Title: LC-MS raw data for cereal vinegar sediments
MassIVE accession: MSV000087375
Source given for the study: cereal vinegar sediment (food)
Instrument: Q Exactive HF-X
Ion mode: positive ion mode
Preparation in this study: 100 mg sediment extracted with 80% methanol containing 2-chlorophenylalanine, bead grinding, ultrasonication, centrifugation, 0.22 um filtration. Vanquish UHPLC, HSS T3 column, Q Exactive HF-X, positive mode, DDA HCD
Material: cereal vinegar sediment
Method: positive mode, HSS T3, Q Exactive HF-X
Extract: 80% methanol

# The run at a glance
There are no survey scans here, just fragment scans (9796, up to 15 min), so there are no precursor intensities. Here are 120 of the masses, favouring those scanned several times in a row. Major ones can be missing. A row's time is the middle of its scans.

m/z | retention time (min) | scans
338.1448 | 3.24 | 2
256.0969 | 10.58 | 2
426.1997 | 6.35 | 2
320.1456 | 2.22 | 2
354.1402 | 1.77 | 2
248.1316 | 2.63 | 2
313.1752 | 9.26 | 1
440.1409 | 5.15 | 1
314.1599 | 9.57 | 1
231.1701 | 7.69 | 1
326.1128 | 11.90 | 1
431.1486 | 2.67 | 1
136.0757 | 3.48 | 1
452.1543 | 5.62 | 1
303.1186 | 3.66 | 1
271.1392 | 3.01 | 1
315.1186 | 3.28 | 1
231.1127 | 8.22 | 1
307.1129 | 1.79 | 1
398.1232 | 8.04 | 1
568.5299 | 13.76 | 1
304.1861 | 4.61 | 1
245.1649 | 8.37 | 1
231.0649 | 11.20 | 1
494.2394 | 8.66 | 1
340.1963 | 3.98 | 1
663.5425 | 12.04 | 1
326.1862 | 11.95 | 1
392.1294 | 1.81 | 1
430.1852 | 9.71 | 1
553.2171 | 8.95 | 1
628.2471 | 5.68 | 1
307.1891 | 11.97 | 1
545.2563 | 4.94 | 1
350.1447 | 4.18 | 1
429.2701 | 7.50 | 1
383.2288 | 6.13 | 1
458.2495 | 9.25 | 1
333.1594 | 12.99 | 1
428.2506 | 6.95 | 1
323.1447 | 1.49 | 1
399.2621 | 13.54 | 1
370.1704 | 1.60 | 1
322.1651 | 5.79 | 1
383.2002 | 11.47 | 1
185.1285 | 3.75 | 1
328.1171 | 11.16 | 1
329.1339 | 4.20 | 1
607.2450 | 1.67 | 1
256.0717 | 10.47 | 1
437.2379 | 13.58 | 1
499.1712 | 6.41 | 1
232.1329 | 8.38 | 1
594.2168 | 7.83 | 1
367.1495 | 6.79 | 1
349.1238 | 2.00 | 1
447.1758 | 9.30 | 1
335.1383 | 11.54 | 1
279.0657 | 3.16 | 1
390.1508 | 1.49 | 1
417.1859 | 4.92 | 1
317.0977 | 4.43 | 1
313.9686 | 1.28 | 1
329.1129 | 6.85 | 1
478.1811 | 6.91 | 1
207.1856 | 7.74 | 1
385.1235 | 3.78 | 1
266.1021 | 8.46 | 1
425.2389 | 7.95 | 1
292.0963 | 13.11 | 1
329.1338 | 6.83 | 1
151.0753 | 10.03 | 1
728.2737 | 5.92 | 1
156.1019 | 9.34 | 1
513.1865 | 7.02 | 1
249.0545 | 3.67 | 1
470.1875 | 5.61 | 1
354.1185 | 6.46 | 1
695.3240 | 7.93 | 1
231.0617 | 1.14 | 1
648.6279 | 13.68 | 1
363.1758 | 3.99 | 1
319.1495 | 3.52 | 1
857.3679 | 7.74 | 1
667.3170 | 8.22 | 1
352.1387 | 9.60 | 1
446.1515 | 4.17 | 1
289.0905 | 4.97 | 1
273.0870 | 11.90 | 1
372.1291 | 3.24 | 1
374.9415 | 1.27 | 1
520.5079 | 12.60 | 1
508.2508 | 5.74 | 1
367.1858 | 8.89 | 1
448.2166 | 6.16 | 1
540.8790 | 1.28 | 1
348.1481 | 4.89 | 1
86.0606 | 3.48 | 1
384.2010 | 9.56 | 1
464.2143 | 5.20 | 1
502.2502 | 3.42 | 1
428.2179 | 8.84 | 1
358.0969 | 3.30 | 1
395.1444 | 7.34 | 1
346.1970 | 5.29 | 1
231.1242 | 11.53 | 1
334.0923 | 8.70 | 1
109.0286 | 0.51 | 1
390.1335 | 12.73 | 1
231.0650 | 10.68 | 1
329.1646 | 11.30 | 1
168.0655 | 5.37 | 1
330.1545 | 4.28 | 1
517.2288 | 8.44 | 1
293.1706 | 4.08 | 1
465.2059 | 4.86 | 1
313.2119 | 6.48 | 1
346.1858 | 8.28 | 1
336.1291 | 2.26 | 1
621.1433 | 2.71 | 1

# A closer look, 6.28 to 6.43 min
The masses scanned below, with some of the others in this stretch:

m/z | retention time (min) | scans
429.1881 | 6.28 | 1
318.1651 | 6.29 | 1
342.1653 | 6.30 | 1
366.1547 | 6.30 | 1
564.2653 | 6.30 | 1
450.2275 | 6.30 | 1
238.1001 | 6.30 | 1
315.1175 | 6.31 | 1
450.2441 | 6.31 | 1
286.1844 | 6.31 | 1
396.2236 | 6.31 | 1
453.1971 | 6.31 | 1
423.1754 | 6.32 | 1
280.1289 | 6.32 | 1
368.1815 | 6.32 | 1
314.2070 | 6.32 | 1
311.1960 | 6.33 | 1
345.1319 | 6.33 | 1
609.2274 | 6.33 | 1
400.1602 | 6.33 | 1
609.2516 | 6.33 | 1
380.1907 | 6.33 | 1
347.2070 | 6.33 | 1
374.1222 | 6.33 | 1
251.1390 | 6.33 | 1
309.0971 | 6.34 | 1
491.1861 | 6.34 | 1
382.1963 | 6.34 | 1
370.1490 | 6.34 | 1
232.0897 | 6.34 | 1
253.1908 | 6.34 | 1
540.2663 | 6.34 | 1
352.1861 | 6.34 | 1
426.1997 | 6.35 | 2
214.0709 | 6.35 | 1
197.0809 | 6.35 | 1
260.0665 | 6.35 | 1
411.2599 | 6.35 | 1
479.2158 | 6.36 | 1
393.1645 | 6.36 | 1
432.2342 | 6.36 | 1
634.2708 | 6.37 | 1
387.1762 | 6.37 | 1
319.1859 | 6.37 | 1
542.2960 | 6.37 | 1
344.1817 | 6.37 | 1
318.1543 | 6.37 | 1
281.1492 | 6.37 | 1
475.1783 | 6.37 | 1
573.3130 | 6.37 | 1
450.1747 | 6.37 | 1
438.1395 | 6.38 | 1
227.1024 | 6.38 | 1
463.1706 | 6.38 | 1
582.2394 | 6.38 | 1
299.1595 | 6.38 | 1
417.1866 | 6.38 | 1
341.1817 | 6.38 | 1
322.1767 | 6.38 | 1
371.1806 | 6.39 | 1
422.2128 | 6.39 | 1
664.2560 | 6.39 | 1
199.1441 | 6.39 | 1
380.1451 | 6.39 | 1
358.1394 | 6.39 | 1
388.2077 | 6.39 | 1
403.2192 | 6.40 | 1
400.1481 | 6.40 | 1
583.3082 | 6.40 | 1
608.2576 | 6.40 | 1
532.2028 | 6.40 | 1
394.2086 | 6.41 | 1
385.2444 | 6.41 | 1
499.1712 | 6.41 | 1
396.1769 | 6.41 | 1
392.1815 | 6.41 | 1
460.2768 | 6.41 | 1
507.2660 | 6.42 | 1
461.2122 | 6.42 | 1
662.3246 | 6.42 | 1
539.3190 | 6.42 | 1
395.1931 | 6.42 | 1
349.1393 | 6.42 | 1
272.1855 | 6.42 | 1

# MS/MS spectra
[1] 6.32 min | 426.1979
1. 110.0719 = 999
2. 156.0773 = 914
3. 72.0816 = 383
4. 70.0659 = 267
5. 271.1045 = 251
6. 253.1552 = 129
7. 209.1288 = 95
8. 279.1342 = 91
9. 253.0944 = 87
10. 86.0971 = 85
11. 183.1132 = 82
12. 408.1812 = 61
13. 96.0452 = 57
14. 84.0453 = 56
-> C18H28N5O7+; most likely C18H27N5O7 as [M+H]+. No structure assigned. Likely class: Polypeptides.
Assigned peaks: 70.0659 = C4H8N+; 72.0816 = C4H10N+; 84.0453 = C4H6NO+; 86.0971 = C5H12N+; 96.0452 = C5H6NO+; 110.0719 = C5H8N3+; 156.0773 = C6H10N3O2+; 183.1132 = C9H15N2O2+; 209.1288 = C11H17N2O2+; 253.0944 = C10H13N4O4+; 253.1552 = C13H21N2O3+; 271.1045 = C10H15N4O5+

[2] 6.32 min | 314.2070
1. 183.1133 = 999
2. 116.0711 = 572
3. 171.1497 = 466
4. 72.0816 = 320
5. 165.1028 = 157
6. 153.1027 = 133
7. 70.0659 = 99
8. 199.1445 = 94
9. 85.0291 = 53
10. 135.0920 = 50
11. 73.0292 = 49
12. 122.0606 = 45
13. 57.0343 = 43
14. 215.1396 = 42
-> Tentatively Val-Val-Pro, CC(C)C(N)C(=O)NC(C(=O)N1CCCC1C(=O)O)C(C)C or a related isomer (C15H27N3O4, [M+H]+).
Ranked candidates for C15H27N3O4 [M+H]+: Val-Val-Pro, CC(C)C(N)C(=O)NC(C(=O)N1CCCC1C(=O)O)C(C)C (16%); something else (84%)
Assigned peaks: 57.0343 = C3H5O+; 70.0659 = C4H8N+; 72.0816 = C4H10N+; 73.0292 = C3H5O2+; 85.0291 = C4H5O2+; 116.0711 = C5H10NO2+; 122.0606 = C7H8NO+; 135.0920 = C8H11N2+; 153.1027 = C8H13N2O+; 165.1028 = C9H13N2O+; 171.1497 = C9H19N2O+; 183.1133 = C9H15N2O2+; 199.1445 = C10H19N2O2+; 215.1396 = C10H19N2O3+ loss of C5H9NO

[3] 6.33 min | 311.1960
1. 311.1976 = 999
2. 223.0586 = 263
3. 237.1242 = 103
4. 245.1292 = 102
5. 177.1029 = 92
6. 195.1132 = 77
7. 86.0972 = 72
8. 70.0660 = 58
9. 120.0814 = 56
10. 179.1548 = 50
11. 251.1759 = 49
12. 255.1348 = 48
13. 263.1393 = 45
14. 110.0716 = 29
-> Tentative composition C16H27N2O4+. The call may need more than this one scan.
Assigned peaks: 70.0660 = C4H8N+; 86.0972 = C5H12N+; 120.0814 = C8H10N+; 177.1029 = C10H13N2O+; 179.1548 = C11H19N2+; 195.1132 = C10H15N2O2+; 237.1242 = C12H17N2O3+ loss of C4H10O; 245.1292 = C14H17N2O2+; 251.1759 = C14H23N2O2+ loss of C2H4O2; 255.1348 = C12H19N2O4+ loss of C4H8; 263.1393 = C14H19N2O3+; 311.1976 = precursor

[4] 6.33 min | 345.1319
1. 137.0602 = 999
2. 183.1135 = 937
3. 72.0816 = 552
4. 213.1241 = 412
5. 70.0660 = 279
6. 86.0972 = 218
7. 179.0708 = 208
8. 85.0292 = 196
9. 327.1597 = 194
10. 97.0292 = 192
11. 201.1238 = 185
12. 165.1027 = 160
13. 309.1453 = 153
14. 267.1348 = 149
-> Small ions: 165.1027 C9H13N2O+, 97.0292 C5H5O2+, 86.0972 C5H12N+, 85.0292 C4H5O2+, 72.0816 C4H10N+, 70.0660 C4H8N+. Commonly read as 86.0972 (leucine or isoleucine immonium), 70.0660 (proline immonium), though other structures fit.

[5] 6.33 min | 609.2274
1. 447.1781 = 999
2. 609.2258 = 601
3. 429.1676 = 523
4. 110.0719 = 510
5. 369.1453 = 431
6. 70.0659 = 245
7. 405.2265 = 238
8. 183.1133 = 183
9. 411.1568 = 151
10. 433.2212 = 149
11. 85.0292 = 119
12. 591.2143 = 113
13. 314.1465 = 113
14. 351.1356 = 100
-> Precursor loses C6H10O5 to 447.1781, C6H12O6 to 429.1676. Small ions: 110.0719 C5H8N3+, 85.0292 C4H5O2+, 70.0659 C4H8N+. Commonly read as 110.0719 (histidine immonium), 70.0659 (proline immonium), though other structures fit. Formula candidates: C33H33N6O4S+ 0.09.

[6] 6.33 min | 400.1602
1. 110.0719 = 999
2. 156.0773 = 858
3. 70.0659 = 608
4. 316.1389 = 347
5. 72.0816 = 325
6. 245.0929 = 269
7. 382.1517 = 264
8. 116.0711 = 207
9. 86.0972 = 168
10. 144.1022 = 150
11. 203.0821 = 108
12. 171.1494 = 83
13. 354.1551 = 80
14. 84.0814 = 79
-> Precursor loses H2O to 382.1517. Small ions: 156.0773 C6H10N3O2+, 144.1022 C7H14NO2+, 116.0711 C5H10NO2+, 110.0719 C5H8N3+, 86.0972 C5H12N+, 84.0814 C5H10N+, 72.0816 C4H10N+, 70.0659 C4H8N+. Commonly read as 110.0719 (histidine immonium), 86.0972 (leucine or isoleucine immonium), 70.0659 (proline immonium), though other structures fit.

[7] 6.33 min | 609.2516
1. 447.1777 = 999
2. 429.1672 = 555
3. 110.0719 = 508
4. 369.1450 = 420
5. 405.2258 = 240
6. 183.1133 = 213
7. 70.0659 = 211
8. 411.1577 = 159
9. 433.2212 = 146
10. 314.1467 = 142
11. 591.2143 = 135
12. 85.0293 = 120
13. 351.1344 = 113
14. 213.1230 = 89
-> Precursor loses C6H8O6 to 433.2212. Small ions: 110.0719 C5H8N3+, 85.0293 C4H5O2+, 70.0659 C4H8N+. Commonly read as 110.0719 (histidine immonium), 70.0659 (proline immonium), though other structures fit.

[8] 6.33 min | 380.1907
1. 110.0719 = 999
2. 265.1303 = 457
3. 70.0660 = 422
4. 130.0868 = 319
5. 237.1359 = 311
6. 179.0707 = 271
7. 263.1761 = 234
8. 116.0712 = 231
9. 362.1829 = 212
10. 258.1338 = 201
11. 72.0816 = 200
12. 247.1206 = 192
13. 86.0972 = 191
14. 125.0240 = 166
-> Precursor loses H2O to 362.1829. Small ions: 130.0868 C6H12NO2+, 125.0240 C6H5O3+, 116.0712 C5H10NO2+, 110.0719 C5H8N3+, 86.0972 C5H12N+, 72.0816 C4H10N+, 70.0660 C4H8N+. Commonly read as 110.0719 (histidine immonium), 86.0972 (leucine or isoleucine immonium), 70.0660 (proline immonium), though other structures fit.

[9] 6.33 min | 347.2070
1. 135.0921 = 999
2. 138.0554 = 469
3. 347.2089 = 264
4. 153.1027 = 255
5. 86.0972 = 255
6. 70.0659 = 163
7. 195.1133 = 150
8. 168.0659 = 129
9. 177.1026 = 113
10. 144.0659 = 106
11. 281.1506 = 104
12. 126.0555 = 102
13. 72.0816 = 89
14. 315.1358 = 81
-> Small ions: 153.1027 C8H13N2O+, 144.0659 C6H10NO3+, 138.0554 C7H8NO2+, 135.0921 C8H11N2+, 126.0555 C6H8NO2+, 86.0972 C5H12N+, 72.0816 C4H10N+, 70.0659 C4H8N+. Commonly read as 86.0972 (leucine or isoleucine immonium), 70.0659 (proline immonium), though other structures fit. Formula candidates: C18H27N4O3+ 0.16.

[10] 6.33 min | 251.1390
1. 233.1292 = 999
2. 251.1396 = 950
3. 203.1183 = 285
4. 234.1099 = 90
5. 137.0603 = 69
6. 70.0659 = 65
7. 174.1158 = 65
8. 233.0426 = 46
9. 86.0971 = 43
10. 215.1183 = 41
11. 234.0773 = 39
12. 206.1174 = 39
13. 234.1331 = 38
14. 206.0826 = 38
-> Composition C13H19N2O3+; not identified further.
Assigned peaks: 70.0659 = C4H8N+; 86.0971 = C5H12N+; 137.0603 = C8H9O2+; 203.1183 = C12H15N2O+ loss of CH4O2; 215.1183 = C13H15N2O+ loss of 2 H2O; 233.1292 = C13H17N2O2+ loss of H2O; 251.1396 = precursor

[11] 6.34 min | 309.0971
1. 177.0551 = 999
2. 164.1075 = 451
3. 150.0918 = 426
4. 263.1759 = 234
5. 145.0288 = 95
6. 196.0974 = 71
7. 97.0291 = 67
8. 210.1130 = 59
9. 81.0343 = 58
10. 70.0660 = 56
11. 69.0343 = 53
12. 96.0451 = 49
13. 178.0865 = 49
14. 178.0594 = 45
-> Tentative composition C15H17O7+. The call may need more than this one scan.

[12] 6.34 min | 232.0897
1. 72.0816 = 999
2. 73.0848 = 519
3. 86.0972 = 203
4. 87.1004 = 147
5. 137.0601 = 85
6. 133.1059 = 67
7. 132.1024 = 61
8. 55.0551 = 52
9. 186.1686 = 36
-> Not annotated.

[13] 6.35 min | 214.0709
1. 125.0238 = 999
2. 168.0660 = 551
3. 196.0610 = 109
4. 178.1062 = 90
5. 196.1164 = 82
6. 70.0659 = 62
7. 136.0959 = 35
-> C9H12NO5+; most likely C9H11NO5 as [M+H]+. No structure assigned. Likely class: Carboxylic acids and derivatives.
Ranked candidates for C9H11NO5 [M+H]+: CC(NC(=O)c1ccc(CO)o1)C(=O)O (in silico) (11%); something else (89%)
Assigned peaks: 70.0659 = C4H8N+; 125.0238 = C6H5O3+ loss of C3H7NO2; 168.0660 = C8H10NO3+ loss of CH2O2; 196.0610 = C9H10NO4+ loss of H2O

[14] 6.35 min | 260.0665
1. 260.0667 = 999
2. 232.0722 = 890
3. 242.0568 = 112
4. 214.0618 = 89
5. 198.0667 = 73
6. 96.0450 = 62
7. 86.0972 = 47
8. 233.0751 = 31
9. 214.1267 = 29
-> C12H10N3O4+; most likely C12H9N3O4 as [M+H]+. No structure assigned.
Assigned peaks: 96.0450 = C5H6NO+; 198.0667 = C11H8N3O+ loss of CH2O3; 214.0618 = C11H8N3O2+ loss of CH2O2; 232.0722 = C11H10N3O3+ loss of CO; 242.0568 = C12H8N3O3+ loss of H2O; 260.0667 = precursor

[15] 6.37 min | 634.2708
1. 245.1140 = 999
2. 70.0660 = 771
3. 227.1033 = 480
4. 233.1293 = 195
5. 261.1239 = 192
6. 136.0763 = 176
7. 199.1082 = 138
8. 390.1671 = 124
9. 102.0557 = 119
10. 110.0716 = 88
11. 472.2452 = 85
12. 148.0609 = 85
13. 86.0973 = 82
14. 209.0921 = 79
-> C29H40N5O11+; most likely C29H39N5O11 as [M+H]+. No structure assigned.
Assigned peaks: 70.0660 = C4H8N+; 86.0973 = C5H12N+; 102.0557 = C4H8NO2+; 110.0716 = C5H8N3+; 136.0763 = C8H10NO+; 148.0609 = C5H10NO4+; 199.1082 = C9H15N2O3+; 227.1033 = C10H15N2O4+; 233.1293 = C13H17N2O2+; 245.1140 = C10H17N2O5+; 261.1239 = C14H17N2O3+; 390.1671 = C19H24N3O6+; 472.2452 = C25H34N3O6+

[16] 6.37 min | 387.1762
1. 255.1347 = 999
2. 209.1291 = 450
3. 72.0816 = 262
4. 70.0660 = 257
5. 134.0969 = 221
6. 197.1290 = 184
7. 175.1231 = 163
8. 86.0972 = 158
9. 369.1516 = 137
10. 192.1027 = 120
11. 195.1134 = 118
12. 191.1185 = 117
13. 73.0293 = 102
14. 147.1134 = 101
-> C17H27N2O8+; most likely C17H26N2O8 as [M+H]+. No structure assigned.
Assigned peaks: 70.0660 = C4H8N+; 72.0816 = C4H10N+; 73.0293 = C3H5O2+; 86.0972 = C5H12N+; 134.0969 = C9H12N+; 147.1134 = C6H15N2O2+; 175.1231 = C11H15N2+; 191.1185 = C11H15N2O+; 192.1027 = C11H14NO2+; 195.1134 = C10H15N2O2+; 197.1290 = C10H17N2O2+; 209.1291 = C11H17N2O2+; 255.1347 = C12H19N2O4+

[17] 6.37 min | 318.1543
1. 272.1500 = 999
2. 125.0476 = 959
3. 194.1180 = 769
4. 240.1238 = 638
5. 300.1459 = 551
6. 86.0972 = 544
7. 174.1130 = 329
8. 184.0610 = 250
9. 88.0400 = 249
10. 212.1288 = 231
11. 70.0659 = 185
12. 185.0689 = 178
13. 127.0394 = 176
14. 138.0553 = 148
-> Composition C14H24NO7+; not identified further. Likely class: Carboxylic acids and derivatives.
Assigned peaks: 70.0659 = C4H8N+; 86.0972 = C5H12N+; 88.0400 = C3H6NO2+; 125.0476 = C6H7NO2+•; 127.0394 = C6H7O3+; 138.0553 = C7H8NO2+; 174.1130 = C8H16NO3+; 184.0610 = C8H10NO4+; 185.0689 = C8H11NO4+•; 194.1180 = C11H16NO2+; 212.1288 = C11H18NO3+; 240.1238 = C12H18NO4+ loss of C2H6O3; 272.1500 = C13H22NO5+ loss of CH2O2; 300.1459 = C14H22NO6+ loss of H2O

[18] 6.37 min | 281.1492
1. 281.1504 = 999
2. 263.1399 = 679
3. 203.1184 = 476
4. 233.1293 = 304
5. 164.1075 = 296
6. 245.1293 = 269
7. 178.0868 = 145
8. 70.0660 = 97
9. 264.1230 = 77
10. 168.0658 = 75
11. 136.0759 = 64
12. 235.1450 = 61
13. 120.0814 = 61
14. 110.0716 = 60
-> Tentative composition C14H21N2O4+.
Assigned peaks: 70.0660 = C4H8N+; 120.0814 = C8H10N+; 136.0759 = C8H10NO+; 164.1075 = C10H14NO+; 168.0658 = C8H10NO3+; 178.0868 = C10H12NO2+; 203.1184 = C12H15N2O+ loss of C2H6O3; 233.1293 = C13H17N2O2+ loss of CH4O2; 235.1450 = C13H19N2O2+ loss of CH2O2; 245.1293 = C14H17N2O2+ loss of 2 H2O; 263.1399 = C14H19N2O3+ loss of H2O; 281.1504 = precursor

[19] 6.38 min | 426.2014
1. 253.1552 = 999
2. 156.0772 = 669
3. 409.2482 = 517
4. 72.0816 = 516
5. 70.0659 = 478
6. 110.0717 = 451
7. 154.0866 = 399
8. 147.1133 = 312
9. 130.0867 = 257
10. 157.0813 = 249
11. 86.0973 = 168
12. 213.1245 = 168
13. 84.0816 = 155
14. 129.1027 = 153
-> Small ions: 156.0772 C6H10N3O2+, 154.0866 C8H12NO2+, 147.1133 C6H15N2O2+, 130.0867 C6H12NO2+, 129.1027 C6H13N2O+, 110.0717 C5H8N3+, 86.0973 C5H12N+, 84.0816 C5H10N+, 72.0816 C4H10N+, 70.0659 C4H8N+. Commonly read as 110.0717 (histidine immonium), 86.0973 (leucine or isoleucine immonium), 84.0816 (lysine or pipecolate immonium), though other structures fit.

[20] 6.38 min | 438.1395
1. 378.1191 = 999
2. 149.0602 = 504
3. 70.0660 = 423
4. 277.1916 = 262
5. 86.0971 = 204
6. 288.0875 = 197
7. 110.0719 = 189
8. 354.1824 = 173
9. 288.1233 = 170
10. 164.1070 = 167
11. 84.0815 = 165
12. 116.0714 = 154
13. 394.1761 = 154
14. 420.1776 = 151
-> Tentative composition C20H24NO10+.
Assigned peaks: 70.0660 = C4H8N+; 84.0815 = C5H10N+; 86.0971 = C5H12N+; 116.0714 = C5H10NO2+; 149.0602 = C9H9O2+; 164.1070 = C10H14NO+; 288.0875 = C15H14NO5+; 288.1233 = C16H18NO4+; 378.1191 = C18H20NO8+ loss of C2H4O2

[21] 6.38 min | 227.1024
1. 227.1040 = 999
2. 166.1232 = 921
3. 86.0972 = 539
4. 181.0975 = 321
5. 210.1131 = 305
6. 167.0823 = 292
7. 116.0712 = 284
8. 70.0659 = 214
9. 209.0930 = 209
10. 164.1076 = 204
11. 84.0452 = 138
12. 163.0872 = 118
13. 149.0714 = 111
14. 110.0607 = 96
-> C10H15N2O4+; most likely C10H14N2O4 as [M+H]+. No structure assigned. Likely class: Carboxylic acids and derivatives.
Assigned peaks: 70.0659 = C4H8N+; 84.0452 = C4H6NO+; 86.0972 = C5H12N+; 110.0607 = C6H8NO+; 116.0712 = C5H10NO2+; 149.0714 = C8H9N2O+ loss of C2H6O3; 163.0872 = C9H11N2O+ loss of CH2O2 + H2O; 167.0823 = C8H11N2O2+ loss of C2H4O2; 181.0975 = C9H13N2O2+ loss of CH2O2; 209.0930 = C10H13N2O3+ loss of H2O; 227.1040 = precursor

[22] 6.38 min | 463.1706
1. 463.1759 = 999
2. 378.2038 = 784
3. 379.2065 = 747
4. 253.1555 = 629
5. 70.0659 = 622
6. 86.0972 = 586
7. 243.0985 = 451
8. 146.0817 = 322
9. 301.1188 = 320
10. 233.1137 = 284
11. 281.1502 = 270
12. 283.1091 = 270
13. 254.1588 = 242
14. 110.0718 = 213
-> Precursor loses C6H10O5 to 301.1188, C6H12O6 to 283.1091. Small ions: 146.0817 C6H12NO3+, 110.0718 C5H8N3+, 86.0972 C5H12N+, 70.0659 C4H8N+. Commonly read as 110.0718 (histidine immonium), 86.0972 (leucine or isoleucine immonium), 70.0659 (proline immonium), though other structures fit.

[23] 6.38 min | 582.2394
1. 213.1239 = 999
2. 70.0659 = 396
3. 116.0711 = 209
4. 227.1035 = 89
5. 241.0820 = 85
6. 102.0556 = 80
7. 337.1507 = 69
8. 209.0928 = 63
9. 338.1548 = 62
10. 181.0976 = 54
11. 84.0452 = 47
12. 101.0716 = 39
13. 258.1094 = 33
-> Small ions: 116.0711 C5H10NO2+, 102.0556 C4H8NO2+, 70.0659 C4H8N+. Commonly read as 70.0659 (proline immonium), though other structures fit.

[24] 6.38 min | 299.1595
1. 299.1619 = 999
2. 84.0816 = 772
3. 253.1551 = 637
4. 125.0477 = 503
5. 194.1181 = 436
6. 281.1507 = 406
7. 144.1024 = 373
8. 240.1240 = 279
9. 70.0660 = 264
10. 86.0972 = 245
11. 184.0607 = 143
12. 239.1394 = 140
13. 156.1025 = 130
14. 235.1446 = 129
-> Tentative composition C14H23N2O5+.
Assigned peaks: 70.0660 = C4H8N+; 84.0816 = C5H10N+; 86.0972 = C5H12N+; 125.0477 = C6H7NO2+•; 144.1024 = C7H14NO2+; 156.1025 = C8H14NO2+; 184.0607 = C8H10NO4+; 194.1181 = C11H16NO2+; 235.1446 = C13H19N2O2+ loss of CH2O2 + H2O; 239.1394 = C12H19N2O3+ loss of C2H4O2; 240.1240 = C12H18NO4+ loss of C2H5NO; 253.1551 = C13H21N2O3+ loss of CH2O2; 281.1507 = C14H21N2O4+ loss of H2O; 299.1619 = precursor

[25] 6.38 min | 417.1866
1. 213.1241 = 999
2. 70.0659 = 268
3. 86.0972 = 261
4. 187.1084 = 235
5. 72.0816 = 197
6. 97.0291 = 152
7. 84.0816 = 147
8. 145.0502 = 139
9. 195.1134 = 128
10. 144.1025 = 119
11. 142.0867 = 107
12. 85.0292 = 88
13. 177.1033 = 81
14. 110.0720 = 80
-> Formula candidates: C18H29N2O9+ 0.57. Under C18H29N2O9+: fragment formulas: 213.1241 C10H17N2O3+, 195.1134 C10H15N2O2+, 187.1084 C8H15N2O3+, 177.1033 C10H13N2O+, 145.0502 C6H9O4+, 144.1025 C7H14NO2+, 142.0867 C7H12NO2+, 97.0291 C5H5O2+, 86.0972 C5H12N+, 85.0292 C4H5O2+, 84.0816 C5H10N+, 72.0816 C4H10N+, 70.0659 C4H8N+.

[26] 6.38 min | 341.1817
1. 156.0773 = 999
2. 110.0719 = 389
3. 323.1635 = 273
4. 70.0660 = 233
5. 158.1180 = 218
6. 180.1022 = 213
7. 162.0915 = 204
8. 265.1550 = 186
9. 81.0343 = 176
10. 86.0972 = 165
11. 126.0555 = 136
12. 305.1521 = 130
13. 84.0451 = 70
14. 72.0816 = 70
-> Tentative composition C15H25N4O5+.
Assigned peaks: 70.0660 = C4H8N+; 72.0816 = C4H10N+; 81.0343 = C5H5O+; 84.0451 = C4H6NO+; 86.0972 = C5H12N+; 110.0719 = C5H8N3+; 126.0555 = C6H8NO2+; 156.0773 = C6H10N3O2+; 158.1180 = C8H16NO2+; 162.0915 = C10H12NO+; 180.1022 = C10H14NO2+; 265.1550 = C14H21N2O3+ loss of CH4N2O2

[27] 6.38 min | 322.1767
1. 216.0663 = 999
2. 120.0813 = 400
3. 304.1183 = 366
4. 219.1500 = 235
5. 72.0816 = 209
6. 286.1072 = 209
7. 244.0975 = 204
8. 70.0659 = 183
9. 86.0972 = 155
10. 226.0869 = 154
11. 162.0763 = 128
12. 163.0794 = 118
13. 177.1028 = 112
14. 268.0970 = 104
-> Tentative composition C16H24N3O4+. This ion alone may not settle the call.
Assigned peaks: 70.0659 = C4H8N+; 72.0816 = C4H10N+; 86.0972 = C5H12N+; 120.0813 = C8H10N+; 162.0763 = C6H12NO4+; 177.1028 = C10H13N2O+; 219.1500 = C13H19N2O+; 226.0869 = C14H12NO2+; 244.0975 = C14H14NO3+

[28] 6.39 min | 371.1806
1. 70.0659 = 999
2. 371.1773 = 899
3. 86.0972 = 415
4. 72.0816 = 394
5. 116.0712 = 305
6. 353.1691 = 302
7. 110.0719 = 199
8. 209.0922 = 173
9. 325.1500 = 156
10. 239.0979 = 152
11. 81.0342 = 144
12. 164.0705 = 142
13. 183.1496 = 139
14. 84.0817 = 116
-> Small ions: 116.0712 C5H10NO2+, 110.0719 C5H8N3+, 86.0972 C5H12N+, 84.0817 C5H10N+, 81.0342 C5H5O+, 72.0816 C4H10N+, 70.0659 C4H8N+. Commonly read as 110.0719 (histidine immonium), 86.0972 (leucine or isoleucine immonium), 70.0659 (proline immonium), though other structures fit.

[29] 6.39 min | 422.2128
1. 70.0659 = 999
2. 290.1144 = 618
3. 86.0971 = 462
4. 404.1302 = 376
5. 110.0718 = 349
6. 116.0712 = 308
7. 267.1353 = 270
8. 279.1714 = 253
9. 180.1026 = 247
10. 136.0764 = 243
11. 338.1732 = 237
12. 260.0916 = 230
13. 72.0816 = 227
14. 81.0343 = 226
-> Small ions: 136.0764 C8H10NO+, 116.0712 C5H10NO2+, 110.0718 C5H8N3+, 86.0971 C5H12N+, 81.0343 C5H5O+, 72.0816 C4H10N+, 70.0659 C4H8N+. Commonly read as 136.0764 (tyrosine immonium), 110.0718 (histidine immonium), 86.0971 (leucine or isoleucine immonium), though other structures fit.

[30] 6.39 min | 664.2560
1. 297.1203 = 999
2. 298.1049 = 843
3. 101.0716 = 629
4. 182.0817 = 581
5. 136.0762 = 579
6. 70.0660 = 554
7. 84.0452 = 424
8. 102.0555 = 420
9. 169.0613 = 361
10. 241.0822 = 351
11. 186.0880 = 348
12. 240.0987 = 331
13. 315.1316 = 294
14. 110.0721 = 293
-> Small ions: 169.0613 C7H9N2O3+, 136.0762 C8H10NO+, 110.0721 C5H8N3+, 102.0555 C4H8NO2+, 101.0716 C4H9N2O+, 84.0452 C4H6NO+, 70.0660 C4H8N+. Commonly read as 136.0762 (tyrosine immonium), 110.0721 (histidine immonium), 84.0452 (glutamate or glutamine fragment), though other structures fit. Formula candidates: C27H42N3O16+ 0.16.

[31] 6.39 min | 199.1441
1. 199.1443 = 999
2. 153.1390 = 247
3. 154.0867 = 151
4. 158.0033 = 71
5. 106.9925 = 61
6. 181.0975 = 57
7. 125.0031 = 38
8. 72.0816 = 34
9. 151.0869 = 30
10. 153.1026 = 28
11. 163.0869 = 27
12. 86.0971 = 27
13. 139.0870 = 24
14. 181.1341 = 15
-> C10H19N2O2+; most likely C10H18N2O2 as [M+H]+. No structure assigned.
Assigned peaks: 72.0816 = C4H10N+; 86.0971 = C5H12N+; 139.0870 = C7H11N2O+ loss of C3H8O; 151.0869 = C8H11N2O+; 153.1026 = C8H13N2O+ loss of C2H6O; 153.1390 = C9H17N2+ loss of CH2O2; 154.0867 = C8H12NO2+ loss of C2H7N; 181.1341 = C10H17N2O+ loss of H2O; 199.1443 = precursor

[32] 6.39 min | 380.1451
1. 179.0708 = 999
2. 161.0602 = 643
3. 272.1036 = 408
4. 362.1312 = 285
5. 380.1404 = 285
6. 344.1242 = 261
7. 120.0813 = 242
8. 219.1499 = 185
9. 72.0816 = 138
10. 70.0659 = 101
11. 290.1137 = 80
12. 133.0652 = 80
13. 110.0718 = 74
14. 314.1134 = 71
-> Tentative composition C17H22N3O7+.
Assigned peaks: 70.0659 = C4H8N+; 72.0816 = C4H10N+; 110.0718 = C5H8N3+; 120.0813 = C8H10N+; 133.0652 = C9H9O+; 161.0602 = C10H9O2+; 179.0708 = C10H11O3+; 219.1499 = C13H19N2O+; 272.1036 = C14H14N3O3+; 290.1137 = C14H16N3O4+ loss of C3H6O3

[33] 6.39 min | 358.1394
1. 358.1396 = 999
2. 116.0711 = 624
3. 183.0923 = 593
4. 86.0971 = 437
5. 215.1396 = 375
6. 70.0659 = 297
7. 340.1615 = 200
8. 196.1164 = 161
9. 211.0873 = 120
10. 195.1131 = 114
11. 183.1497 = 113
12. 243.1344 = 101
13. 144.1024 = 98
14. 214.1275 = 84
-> Small ions: 144.1024 C7H14NO2+, 116.0711 C5H10NO2+, 86.0971 C5H12N+, 70.0659 C4H8N+. Commonly read as 86.0971 (leucine or isoleucine immonium), 70.0659 (proline immonium), though other structures fit.

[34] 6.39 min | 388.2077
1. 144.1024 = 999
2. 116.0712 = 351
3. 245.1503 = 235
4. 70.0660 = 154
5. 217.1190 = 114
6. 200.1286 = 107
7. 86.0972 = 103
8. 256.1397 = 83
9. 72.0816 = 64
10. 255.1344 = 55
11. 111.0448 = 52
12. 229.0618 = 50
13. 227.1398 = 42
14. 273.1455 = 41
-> C17H30N3O7+; most likely C17H29N3O7 as [M+H]+. No structure assigned.
Assigned peaks: 70.0660 = C4H8N+; 72.0816 = C4H10N+; 86.0972 = C5H12N+; 111.0448 = C6H7O2+; 116.0712 = C5H10NO2+; 144.1024 = C7H14NO2+; 200.1286 = C10H18NO3+; 217.1190 = C9H17N2O4+; 227.1398 = C11H19N2O3+; 245.1503 = C11H21N2O4+; 255.1344 = C12H19N2O4+; 256.1397 = C9H22NO7+; 273.1455 = C12H21N2O5+

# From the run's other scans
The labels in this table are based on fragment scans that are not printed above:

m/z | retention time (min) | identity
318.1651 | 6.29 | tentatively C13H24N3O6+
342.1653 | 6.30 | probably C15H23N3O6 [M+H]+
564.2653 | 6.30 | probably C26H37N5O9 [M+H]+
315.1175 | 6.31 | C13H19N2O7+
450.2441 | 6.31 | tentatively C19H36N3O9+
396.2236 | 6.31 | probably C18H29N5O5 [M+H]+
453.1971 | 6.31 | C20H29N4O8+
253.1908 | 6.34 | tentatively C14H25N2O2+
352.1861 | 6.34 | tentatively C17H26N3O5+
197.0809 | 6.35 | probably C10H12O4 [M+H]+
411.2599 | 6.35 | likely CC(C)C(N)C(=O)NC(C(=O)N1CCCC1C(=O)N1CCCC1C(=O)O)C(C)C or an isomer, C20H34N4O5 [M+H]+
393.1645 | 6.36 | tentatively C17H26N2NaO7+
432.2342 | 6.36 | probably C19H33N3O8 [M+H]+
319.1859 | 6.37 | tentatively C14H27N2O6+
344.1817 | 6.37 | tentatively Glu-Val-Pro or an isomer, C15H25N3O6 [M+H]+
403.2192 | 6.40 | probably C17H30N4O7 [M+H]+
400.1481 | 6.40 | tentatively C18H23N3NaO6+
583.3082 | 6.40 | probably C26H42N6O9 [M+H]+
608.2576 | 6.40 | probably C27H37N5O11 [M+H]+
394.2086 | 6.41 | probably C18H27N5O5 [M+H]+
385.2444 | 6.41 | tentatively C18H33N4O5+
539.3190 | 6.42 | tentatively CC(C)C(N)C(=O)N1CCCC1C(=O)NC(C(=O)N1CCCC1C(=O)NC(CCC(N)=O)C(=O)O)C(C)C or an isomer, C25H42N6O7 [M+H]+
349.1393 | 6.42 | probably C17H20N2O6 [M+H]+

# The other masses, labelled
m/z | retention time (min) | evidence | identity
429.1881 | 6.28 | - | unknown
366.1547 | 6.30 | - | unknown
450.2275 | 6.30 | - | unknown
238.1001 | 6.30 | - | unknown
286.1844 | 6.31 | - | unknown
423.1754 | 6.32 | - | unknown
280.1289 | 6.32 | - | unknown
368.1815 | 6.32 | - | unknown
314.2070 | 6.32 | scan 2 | tentatively Val-Val-Pro or an isomer, C15H27N3O4 [M+H]+
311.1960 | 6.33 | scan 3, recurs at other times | tentatively C16H27N2O4+ (perhaps background, or a peak's tail)
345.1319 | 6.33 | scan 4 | unknown
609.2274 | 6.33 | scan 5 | unknown
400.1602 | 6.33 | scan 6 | unknown
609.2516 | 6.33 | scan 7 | unknown
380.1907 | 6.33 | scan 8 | unknown
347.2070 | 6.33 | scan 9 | unknown
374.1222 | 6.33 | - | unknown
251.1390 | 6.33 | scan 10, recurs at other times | C13H19N2O3+ (perhaps background, or a peak's tail)
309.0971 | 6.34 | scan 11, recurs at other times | tentatively C15H17O7+ (perhaps background, or a peak's tail)
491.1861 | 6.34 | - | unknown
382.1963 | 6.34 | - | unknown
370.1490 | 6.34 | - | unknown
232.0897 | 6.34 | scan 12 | unknown
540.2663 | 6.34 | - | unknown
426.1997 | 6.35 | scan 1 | probably C18H27N5O7 [M+H]+
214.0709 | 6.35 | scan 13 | probably C9H11NO5 [M+H]+
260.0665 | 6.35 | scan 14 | probably C12H9N3O4 [M+H]+
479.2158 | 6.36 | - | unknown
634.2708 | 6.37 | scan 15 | probably C29H39N5O11 [M+H]+
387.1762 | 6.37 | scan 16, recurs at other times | probably C17H26N2O8 [M+H]+ (perhaps background, or a peak's tail)
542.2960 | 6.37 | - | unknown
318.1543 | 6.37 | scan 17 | C14H24NO7+
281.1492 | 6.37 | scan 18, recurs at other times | tentatively C14H21N2O4+ (perhaps background, or a peak's tail)
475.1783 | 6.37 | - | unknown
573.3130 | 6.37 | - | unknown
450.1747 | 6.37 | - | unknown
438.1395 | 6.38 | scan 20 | tentatively C20H24NO10+
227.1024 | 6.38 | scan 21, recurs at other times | probably C10H14N2O4 [M+H]+ (perhaps background, or a peak's tail)
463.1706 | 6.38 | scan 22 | unknown
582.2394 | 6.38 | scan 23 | unknown
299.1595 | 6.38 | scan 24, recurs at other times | tentatively C14H23N2O5+ (perhaps background, or a peak's tail)
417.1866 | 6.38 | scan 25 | unknown
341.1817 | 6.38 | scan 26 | tentatively C15H25N4O5+
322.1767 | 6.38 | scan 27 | tentatively C16H24N3O4+
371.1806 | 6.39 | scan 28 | unknown
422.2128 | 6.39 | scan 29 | unknown
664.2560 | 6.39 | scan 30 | unknown
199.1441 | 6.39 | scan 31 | probably C10H18N2O2 [M+H]+
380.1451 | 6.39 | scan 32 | tentatively C17H22N3O7+
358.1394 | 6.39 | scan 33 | unknown
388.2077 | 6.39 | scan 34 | probably C17H29N3O7 [M+H]+
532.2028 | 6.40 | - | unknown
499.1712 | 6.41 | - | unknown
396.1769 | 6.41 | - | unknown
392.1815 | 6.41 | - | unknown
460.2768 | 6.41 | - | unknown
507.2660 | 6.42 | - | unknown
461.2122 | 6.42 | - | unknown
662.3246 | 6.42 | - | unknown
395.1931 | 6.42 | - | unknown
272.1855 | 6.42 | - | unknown